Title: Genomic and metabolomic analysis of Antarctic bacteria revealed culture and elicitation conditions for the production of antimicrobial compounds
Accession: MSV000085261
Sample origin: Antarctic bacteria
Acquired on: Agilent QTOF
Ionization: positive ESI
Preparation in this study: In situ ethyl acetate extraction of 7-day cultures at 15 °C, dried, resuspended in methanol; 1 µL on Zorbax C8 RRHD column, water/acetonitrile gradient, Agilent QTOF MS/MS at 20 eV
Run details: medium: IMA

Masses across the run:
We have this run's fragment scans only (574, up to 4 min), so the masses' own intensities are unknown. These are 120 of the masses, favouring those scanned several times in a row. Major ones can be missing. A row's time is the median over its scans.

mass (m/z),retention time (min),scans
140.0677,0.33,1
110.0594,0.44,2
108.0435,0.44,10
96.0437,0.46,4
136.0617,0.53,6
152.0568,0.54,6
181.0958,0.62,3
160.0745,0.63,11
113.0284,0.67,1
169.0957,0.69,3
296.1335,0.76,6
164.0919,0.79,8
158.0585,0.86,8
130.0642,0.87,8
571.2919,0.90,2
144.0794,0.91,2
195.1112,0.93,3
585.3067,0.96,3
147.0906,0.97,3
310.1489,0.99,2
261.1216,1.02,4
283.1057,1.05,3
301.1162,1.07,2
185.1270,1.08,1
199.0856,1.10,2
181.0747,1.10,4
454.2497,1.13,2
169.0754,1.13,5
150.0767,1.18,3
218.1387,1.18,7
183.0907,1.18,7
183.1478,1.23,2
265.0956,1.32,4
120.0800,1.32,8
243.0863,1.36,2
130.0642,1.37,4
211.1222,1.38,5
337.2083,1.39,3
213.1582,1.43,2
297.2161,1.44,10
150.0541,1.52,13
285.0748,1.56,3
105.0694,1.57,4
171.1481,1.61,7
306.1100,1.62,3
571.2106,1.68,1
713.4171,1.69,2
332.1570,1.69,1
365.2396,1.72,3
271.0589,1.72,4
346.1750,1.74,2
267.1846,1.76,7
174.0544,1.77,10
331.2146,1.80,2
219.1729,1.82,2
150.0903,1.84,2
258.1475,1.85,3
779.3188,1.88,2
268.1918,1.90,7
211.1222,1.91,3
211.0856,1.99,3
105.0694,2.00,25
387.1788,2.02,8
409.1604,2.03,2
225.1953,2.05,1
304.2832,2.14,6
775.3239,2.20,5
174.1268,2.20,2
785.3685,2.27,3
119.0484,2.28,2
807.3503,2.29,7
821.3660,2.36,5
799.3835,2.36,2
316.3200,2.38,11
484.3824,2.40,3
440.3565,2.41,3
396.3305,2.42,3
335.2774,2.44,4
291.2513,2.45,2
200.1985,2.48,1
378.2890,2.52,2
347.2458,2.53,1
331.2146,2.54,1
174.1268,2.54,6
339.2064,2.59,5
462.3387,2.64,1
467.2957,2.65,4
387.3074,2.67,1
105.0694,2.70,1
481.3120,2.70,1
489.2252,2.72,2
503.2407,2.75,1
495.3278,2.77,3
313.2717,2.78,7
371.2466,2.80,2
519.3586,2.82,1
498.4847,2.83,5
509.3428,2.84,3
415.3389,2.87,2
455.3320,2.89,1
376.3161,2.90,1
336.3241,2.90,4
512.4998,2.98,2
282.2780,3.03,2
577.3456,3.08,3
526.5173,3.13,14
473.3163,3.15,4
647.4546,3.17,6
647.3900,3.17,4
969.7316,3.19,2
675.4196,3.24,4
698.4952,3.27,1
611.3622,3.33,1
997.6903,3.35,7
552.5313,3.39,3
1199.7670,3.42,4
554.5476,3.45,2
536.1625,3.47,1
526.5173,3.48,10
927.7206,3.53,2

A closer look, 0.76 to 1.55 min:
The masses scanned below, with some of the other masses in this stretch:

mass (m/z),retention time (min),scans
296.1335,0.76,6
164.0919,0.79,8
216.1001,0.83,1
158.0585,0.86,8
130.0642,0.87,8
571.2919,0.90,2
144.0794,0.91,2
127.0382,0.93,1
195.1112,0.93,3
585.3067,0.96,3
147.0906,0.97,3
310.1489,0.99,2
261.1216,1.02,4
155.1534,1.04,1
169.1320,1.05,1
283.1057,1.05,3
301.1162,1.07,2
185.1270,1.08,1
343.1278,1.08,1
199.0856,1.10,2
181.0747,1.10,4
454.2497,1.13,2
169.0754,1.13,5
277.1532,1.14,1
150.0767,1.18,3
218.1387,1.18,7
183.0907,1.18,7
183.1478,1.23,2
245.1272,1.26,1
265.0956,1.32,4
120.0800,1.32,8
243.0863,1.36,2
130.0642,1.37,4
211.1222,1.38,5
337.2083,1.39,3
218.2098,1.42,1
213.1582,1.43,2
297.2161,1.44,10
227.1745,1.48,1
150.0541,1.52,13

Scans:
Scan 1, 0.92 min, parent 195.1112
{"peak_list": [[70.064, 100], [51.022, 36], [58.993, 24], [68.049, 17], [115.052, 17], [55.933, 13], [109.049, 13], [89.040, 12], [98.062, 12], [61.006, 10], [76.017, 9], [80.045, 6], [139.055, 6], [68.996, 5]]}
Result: [M+H]+ of C10H14N2O2; a weak lead is O=C1C2CCCN2C(=O)C2CCCN12 or something close to it. A better scan would help confirm this. Estimated probability 0.56.
Peak assignments: 51.022 C4H3+ (loss of C6H12N2O2); 68.049 C4H6N+ (loss of C6H9NO2); 68.996 C3HO2+ (loss of C7H14N2); 70.064 C4H8N+ (loss of C6H7NO2); 89.040 C7H5+ (loss of C3H10N2O2)

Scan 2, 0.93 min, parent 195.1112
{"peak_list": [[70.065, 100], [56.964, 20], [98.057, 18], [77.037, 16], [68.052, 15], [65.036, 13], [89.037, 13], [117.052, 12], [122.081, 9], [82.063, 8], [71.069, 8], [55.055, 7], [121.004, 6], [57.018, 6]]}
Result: [M+H]+ of C10H14N2O2; a weak lead is O=C1C2CCCN2C(=O)C2CCCN12 or something close to it. A better scan would help confirm this. Estimated probability 0.57.
Peak assignments: 55.055 C4H7+ (loss of C6H8N2O2); 70.065 C4H8N+ (loss of C6H7NO2); 77.037 C6H5+ (loss of C4H10N2O2); 82.063 C5H8N+ (loss of C5H7NO2); 89.037 C7H5+ (loss of C3H10N2O2)

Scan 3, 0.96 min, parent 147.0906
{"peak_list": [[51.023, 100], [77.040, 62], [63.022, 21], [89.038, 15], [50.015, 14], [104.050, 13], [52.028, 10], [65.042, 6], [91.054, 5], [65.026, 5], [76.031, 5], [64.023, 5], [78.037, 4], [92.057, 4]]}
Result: Likely Dimethylbenzimidazole, Cc1cc2nc[nH]c2cc1C (C9H10N2, [M+H]+). Estimated probability 0.72.
Ranked candidates for C9H10N2 [M+H]+: Dimethylbenzimidazole, Cc1cc2nc[nH]c2cc1C, p=72%; none of these, p=28%
Peak assignments: 51.023 C4H3+ (loss of C5H8N2); 63.022 C5H3+ (loss of C4H8N2); 77.040 C6H5+ phenyl; 89.038 C7H5+ (loss of C2H6N2); 91.054 C7H7+ (loss of C2H4N2); 104.050 C7H6N+ (loss of C2H5N)

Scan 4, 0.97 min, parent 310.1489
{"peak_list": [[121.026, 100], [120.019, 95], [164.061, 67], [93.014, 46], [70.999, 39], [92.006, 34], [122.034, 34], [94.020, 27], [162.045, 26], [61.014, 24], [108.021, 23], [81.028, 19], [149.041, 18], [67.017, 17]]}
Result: Likely formula C13H19N5O4 ([M+H]+, ion C13H20N5O4+). Estimated probability 0.92. Likely class: Purine nucleosides. A better scan would help confirm this.
Ranked candidates for C13H19N5O4 [M+H]+: COC1C(CO)OC(n2cnc3c(N(C)C)ncnc32)C1O, p=12%; COC1C(O)C(CO)OC1n1cnc2c(N(C)C)ncnc21, p=4%; COCC1OC(n2cnc3c(N(C)C)ncnc32)C(O)C1O (in silico), p=4%; none of these, p=80%
Peak assignments: 67.017 C4H3O+; 121.026 C2H5N2O4+ (loss of C11H15N3); 122.034 C5H4N3O+ (loss of C8H16N2O3)

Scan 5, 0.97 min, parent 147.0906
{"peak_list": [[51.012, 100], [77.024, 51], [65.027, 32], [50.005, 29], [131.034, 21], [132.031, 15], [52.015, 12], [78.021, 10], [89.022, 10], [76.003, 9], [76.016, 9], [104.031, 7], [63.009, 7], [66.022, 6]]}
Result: Best ion formula, uncertain: C9H11N2+. This ion alone may not settle the call. Some main peaks are unassigned, so the spectrum may be mixed.

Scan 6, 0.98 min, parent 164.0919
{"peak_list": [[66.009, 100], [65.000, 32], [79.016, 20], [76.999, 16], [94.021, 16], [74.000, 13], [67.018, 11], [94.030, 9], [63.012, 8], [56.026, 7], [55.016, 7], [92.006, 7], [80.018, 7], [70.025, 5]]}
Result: Likely formula C7H9N5 ([M+H]+, ion C7H10N5+). Estimated probability 0.76.
Ranked candidates for C7H9N5 [M+H]+: 6-dimethylaminopurine, CN(C)c1ncnc2nc[nH]c12, p=11%; N-ethyl-7H-purin-6-amine, CCNc1ncnc2nc[nH]c12, p=3%; none of these, p=86%

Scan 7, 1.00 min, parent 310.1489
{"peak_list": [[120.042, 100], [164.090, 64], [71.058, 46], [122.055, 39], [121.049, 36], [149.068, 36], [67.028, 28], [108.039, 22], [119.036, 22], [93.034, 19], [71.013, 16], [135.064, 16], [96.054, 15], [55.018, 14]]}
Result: The ion is C13H20N5O4+. Estimated probability 0.99. Likely class: Purine nucleosides.
Peak assignments: 55.018 C3H3O+; 67.028 C3H3N2+; 71.013 C3H3O2+; 93.034 C6H5O+; 96.054 C4H6N3+; 135.064 C5H11O4+ (loss of C8H9N5); 164.090 C6H14NO4+ (loss of C7H6N4)

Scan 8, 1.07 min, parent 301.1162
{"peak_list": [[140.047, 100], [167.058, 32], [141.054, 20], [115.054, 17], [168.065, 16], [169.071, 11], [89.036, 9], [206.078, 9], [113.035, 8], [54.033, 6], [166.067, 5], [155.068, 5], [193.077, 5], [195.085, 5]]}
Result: Likely formula C16H16N2O4 ([M+H]+, ion C16H17N2O4+). Estimated probability 0.96. Likely class: Harmala alkaloids.
Ranked candidates for C16H16N2O4 [M+H]+: 3,4,5-trihydroxy-1-(9H-pyrido[3,4-b]indol-1-yl)pentan-1-one, O=C(CC(O)C(O)CO)c1nccc2c1[nH]c1ccccc12, p=47%; O=C(c1nccc2c1[nH]c1ccccc12)C(O)CC(O)CO (in silico), p=3%; none of these, p=50%
Peak assignments: 54.033 C3H4N+; 113.035 C4H5N2O2+ (loss of C12H12O2); 115.054 C9H7+ (loss of C7H10N2O4); 141.054 C7H9O3+ (loss of C9H8N2O); 168.065 C8H10NO3+ (loss of C8H7NO); 193.077 C13H9N2+ (loss of C3H8O4)

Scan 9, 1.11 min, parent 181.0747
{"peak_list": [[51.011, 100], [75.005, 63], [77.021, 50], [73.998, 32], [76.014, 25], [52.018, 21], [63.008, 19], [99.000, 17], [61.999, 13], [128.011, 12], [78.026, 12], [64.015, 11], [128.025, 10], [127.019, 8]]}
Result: The ion is C12H9N2+. A better scan would help confirm this. Some main peaks are unassigned, so the spectrum may be mixed.

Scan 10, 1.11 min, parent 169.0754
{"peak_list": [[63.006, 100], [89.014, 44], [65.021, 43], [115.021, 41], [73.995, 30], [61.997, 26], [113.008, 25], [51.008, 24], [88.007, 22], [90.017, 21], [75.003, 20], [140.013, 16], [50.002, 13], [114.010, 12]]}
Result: The ion is C11H9N2+. A better scan would help confirm this. Some main peaks are unassigned, so the spectrum may be mixed.

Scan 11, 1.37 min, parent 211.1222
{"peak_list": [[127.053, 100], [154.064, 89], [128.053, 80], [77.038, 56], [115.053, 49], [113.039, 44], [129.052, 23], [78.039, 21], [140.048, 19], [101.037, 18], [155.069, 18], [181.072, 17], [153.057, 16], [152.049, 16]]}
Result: Likely formula C14H14N2 ([M+H]+, ion C14H15N2+). Estimated probability 0.95.
Ranked candidates for C14H14N2 [M+H]+: 1-propyl-9H-pyrido[3,4-b]indole, CCCc1nccc2c1[nH]c1ccccc12, p=41%; none of these, p=59%
Peak assignments: 77.038 C6H5+ (loss of C8H10N2); 101.037 C8H5+ (loss of C6H10N2); 113.039 C9H5+ (loss of C5H10N2); 115.053 C9H7+ (loss of C5H8N2); 127.053 C10H7+ (loss of C4H8N2); 140.048 C10H6N+ (loss of C4H9N); 152.049 C11H6N+ (loss of C3H9N); 154.064 C11H8N+ (loss of C3H7N)

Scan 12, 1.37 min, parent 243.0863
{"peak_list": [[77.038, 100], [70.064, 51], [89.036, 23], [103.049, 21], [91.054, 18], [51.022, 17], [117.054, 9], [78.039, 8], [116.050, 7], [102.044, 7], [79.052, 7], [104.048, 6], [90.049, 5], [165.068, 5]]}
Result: lumichrome, Cc1cc2nc3[nH]c(=O)[nH]c(=O)c3nc2cc1C; C12H10N4O2, [M+H]+. No standard was run. Estimated probability 0.95. Likely class: Pteridines and derivatives.
Ranked candidates for C12H10N4O2 [M+H]+: lumichrome, Cc1cc2nc3[nH]c(=O)[nH]c(=O)c3nc2cc1C, p=95%; none of these, p=5%
Peak assignments: 51.022 C4H3+ (loss of C8H8N4O2); 77.038 C6H5+ phenyl; 89.036 C2H5N2O2+ (loss of C10H6N2); 91.054 C7H7+ (loss of C5H4N4O2); 104.048 C7H6N+ (loss of C5H5N3O2); 116.050 C8H6N+ (loss of C4H5N3O2)

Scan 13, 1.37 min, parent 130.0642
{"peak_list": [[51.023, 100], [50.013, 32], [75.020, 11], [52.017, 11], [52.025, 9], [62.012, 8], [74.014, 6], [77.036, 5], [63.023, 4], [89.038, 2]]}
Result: Neutral formula C9H7N ([M+H]+); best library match Quinoline, SMILES c1ccc2ncccc2c1. (Organoheterocyclic compounds / Quinolines and derivatives).
Peak assignments: 51.023 C4H3+ (loss of C5H5N); 63.023 C5H3+ (loss of C4H5N)

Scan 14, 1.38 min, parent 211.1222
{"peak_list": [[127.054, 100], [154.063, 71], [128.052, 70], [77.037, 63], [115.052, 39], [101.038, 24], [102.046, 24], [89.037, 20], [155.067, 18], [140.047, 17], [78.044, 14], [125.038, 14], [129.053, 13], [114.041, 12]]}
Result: Best ion formula, uncertain: C14H15N2+. A better scan would help confirm this. Estimated probability 0.79.
Peak assignments: 77.037 C6H5+ (loss of C8H10N2); 89.037 C7H5+ (loss of C7H10N2); 101.038 C8H5+ (loss of C6H10N2); 115.052 C9H7+ (loss of C5H8N2); 127.054 C10H7+ (loss of C4H8N2)

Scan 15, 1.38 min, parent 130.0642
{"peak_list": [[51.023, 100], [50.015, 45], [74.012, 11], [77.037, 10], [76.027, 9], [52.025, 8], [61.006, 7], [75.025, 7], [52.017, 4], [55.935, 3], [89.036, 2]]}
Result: Quinoline, C9H7N, [M+H]+, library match (level 2). SMILES c1ccc2ncccc2c1 A positional isomer or stereoisomer could give the same spectrum. (Quinolines and derivatives).
Peak assignments: 51.023 C4H3+ (loss of C5H5N)

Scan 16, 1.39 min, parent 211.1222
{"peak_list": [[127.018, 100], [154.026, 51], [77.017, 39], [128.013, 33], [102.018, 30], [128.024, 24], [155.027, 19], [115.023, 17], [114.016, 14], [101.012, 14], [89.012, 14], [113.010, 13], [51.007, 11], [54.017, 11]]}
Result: The ion is C14H15N2+. A better scan would help confirm this. Some main peaks are unassigned, so the spectrum may be mixed.

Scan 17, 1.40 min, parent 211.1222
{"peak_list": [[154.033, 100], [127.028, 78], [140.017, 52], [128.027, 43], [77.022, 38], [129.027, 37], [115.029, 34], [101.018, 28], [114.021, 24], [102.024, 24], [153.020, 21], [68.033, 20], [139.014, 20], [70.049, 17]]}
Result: The ion is C14H15N2+. A better scan would help confirm this. Some main peaks are unassigned, so the spectrum may be mixed.

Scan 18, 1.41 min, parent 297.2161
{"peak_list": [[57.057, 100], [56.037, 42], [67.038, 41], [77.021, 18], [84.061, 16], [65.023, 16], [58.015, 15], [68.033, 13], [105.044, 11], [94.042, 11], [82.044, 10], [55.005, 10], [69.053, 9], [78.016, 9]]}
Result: Best ion formula, uncertain: C16H29N2O3+. This ion alone may not settle the call. Estimated probability 0.75.
Peak assignments: 65.023 CH5O3+; 105.044 C6H5N2+

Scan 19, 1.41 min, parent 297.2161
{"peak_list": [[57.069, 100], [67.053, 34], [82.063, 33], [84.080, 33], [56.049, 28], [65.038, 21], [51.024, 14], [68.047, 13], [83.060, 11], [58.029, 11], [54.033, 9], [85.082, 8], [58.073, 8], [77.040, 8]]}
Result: Best ion formula, uncertain: C16H29N2O3+. This ion alone may not settle the call. Estimated probability 0.61.
Peak assignments: 51.024 C4H3+; 54.033 C3H4N+; 56.049 C3H6N+; 57.069 C4H9+; 58.029 C2H4NO+; 65.038 C5H5+; 67.053 C5H7+; 77.040 C6H5+; 82.063 C5H8N+; 83.060 C4H7N2+; 84.080 C5H10N+

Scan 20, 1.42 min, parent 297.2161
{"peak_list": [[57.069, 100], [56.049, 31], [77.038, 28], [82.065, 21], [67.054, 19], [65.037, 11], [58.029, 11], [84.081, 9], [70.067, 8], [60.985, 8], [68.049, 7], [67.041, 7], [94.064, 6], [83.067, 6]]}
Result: Best ion formula, uncertain: C16H29N2O3+. This ion alone may not settle the call. Estimated probability 0.59.
Peak assignments: 56.049 C3H6N+; 57.069 C4H9+; 58.029 C2H4NO+; 65.037 C5H5+; 67.054 C5H7+; 68.049 C4H6N+; 77.038 C6H5+; 82.065 C5H8N+; 84.081 C5H10N+; 94.064 C6H8N+

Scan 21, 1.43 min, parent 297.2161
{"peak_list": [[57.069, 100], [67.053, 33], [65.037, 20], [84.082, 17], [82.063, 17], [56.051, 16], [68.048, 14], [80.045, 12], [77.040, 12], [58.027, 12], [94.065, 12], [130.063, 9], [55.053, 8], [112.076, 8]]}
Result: Best ion formula, uncertain: C16H29N2O3+. This ion alone may not settle the call. Estimated probability 0.70.
Peak assignments: 55.053 C4H7+; 56.051 C3H6N+; 57.069 C4H9+; 65.037 C5H5+; 67.053 C5H7+; 68.048 C4H6N+; 77.040 C6H5+; 84.082 C5H10N+; 94.065 C6H8N+; 112.076 C6H10NO+ (loss of C10H19NO2); 130.063 C9H8N+

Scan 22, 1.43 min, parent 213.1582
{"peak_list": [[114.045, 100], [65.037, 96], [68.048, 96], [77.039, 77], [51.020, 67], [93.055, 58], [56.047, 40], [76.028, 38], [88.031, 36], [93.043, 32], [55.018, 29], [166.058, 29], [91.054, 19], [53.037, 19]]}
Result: Best ion formula, uncertain: C11H21N2O2+. A better scan would help confirm this. Estimated probability 0.78.
Peak assignments: 53.037 C4H5+ (loss of C7H16N2O2); 55.018 C3H3O+ (loss of C8H18N2O); 65.037 C5H5+ (loss of C6H16N2O2); 68.048 C4H6N+ (loss of C7H15NO2); 77.039 C6H5+; 91.054 C7H7+; 93.043 C5H5N2+

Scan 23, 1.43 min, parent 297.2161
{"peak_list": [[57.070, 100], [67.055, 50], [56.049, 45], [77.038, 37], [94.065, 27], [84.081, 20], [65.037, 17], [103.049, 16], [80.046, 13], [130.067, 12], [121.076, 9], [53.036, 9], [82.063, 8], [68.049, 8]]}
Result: Best ion formula, uncertain: C16H29N2O3+. This ion alone may not settle the call. Estimated probability 0.61.
Peak assignments: 56.049 C3H6N+; 57.070 C4H9+; 65.037 C5H5+; 67.055 C5H7+; 68.049 C4H6N+; 77.038 C6H5+; 84.081 C5H10N+; 94.065 C6H8N+; 103.049 C3H7N2O2+ (loss of C13H22O); 121.076 C7H9N2+ (loss of C9H20O3)

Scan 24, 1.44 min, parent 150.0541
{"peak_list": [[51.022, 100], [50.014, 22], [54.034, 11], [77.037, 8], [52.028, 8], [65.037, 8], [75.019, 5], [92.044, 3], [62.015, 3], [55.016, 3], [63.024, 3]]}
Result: The ion is C8H8NO2+. Estimated probability 1.00.
Peak assignments: 51.022 C4H3+ (loss of C4H5NO2); 54.034 C3H4N+ (loss of C5H4O2); 65.037 C5H5+ (loss of C3H3NO2)

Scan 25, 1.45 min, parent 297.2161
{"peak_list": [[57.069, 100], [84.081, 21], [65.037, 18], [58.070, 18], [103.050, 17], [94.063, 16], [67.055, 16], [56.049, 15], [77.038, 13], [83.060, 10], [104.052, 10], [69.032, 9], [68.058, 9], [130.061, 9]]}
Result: Ranked ion formulas (unconfirmed): C16H29N2O3+ 0.54. Top candidate: [M+H]+ of C16H28N2O3. If C16H29N2O3+: fragment formulas: 103.050 C3H7N2O2+, 84.081 C5H10N+, 83.060 C4H7N2+, 77.038 C6H5+, 69.032 C4H5O+, 67.055 C5H7+, 65.037 C5H5+, 57.069 C4H9+, 56.049 C3H6N+.

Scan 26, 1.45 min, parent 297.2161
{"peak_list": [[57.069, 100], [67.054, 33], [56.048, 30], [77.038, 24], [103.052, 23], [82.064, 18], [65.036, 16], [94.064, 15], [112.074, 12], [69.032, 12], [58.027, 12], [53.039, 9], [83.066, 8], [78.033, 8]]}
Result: Best ion formula, uncertain: C16H29N2O3+. This ion alone may not settle the call. Estimated probability 0.56.
Peak assignments: 53.039 C4H5+; 56.048 C3H6N+; 57.069 C4H9+; 67.054 C5H7+; 77.038 C6H5+; 78.033 C5H4N+; 82.064 C5H8N+; 94.064 C6H8N+; 103.052 C8H7+

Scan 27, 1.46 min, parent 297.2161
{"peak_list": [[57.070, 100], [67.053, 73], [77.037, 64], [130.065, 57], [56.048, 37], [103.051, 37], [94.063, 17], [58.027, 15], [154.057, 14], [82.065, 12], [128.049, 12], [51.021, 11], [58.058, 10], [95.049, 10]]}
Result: By mass alone: 82.065 C5H8N+, 57.070 C4H9+, 56.048 C3H6N+.

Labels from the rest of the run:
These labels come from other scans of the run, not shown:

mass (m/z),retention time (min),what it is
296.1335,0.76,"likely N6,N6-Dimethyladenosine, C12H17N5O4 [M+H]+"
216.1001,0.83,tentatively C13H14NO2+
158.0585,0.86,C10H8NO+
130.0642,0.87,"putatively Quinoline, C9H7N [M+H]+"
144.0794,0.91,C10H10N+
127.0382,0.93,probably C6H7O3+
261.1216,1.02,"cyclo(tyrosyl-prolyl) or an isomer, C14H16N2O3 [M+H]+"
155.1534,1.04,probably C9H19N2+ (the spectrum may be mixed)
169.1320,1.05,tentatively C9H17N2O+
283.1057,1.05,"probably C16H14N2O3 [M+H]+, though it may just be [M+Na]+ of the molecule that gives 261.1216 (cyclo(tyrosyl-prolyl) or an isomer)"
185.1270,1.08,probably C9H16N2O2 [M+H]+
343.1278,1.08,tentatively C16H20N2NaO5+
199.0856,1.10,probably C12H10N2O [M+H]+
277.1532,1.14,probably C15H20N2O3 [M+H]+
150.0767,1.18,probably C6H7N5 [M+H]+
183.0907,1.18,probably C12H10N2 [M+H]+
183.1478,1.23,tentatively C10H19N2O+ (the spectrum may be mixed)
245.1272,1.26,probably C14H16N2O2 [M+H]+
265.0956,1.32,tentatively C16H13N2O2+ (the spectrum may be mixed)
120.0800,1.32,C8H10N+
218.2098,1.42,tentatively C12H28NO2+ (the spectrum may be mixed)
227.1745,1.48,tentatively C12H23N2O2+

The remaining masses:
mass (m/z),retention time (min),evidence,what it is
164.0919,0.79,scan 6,probably C7H9N5 [M+H]+
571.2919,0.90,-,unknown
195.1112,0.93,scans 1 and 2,"tentatively O=C1C2CCCN2C(=O)C2CCCN12 or an isomer, C10H14N2O2 [M+H]+"
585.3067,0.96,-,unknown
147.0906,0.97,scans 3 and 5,"likely Dimethylbenzimidazole, C9H10N2 [M+H]+"
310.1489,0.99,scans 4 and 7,probably C13H19N5O4 [M+H]+
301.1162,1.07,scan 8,probably C16H16N2O4 [M+H]+
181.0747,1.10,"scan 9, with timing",probably [M+H-H2O]+ of the molecule that gives 199.0856 (C12H10N2O)
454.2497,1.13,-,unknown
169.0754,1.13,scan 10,probably C11H9N2+ (the spectrum may be mixed)
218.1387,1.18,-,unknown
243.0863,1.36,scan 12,"lumichrome, C12H10N4O2 [M+H]+"
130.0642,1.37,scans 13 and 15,"putatively Quinoline, C9H7N [M+H]+"
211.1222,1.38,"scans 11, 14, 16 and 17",probably C14H14N2 [M+H]+
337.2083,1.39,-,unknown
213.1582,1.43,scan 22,tentatively C11H21N2O2+
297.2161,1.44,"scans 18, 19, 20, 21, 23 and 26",tentatively C16H29N2O3+
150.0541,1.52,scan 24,C8H8NO2+

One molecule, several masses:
- At 1.10 min, 2 masses probably come from one molecule, C12H10N2O: 199.0856 [M+H]+ and 181.0747 [M+H-H2O]+.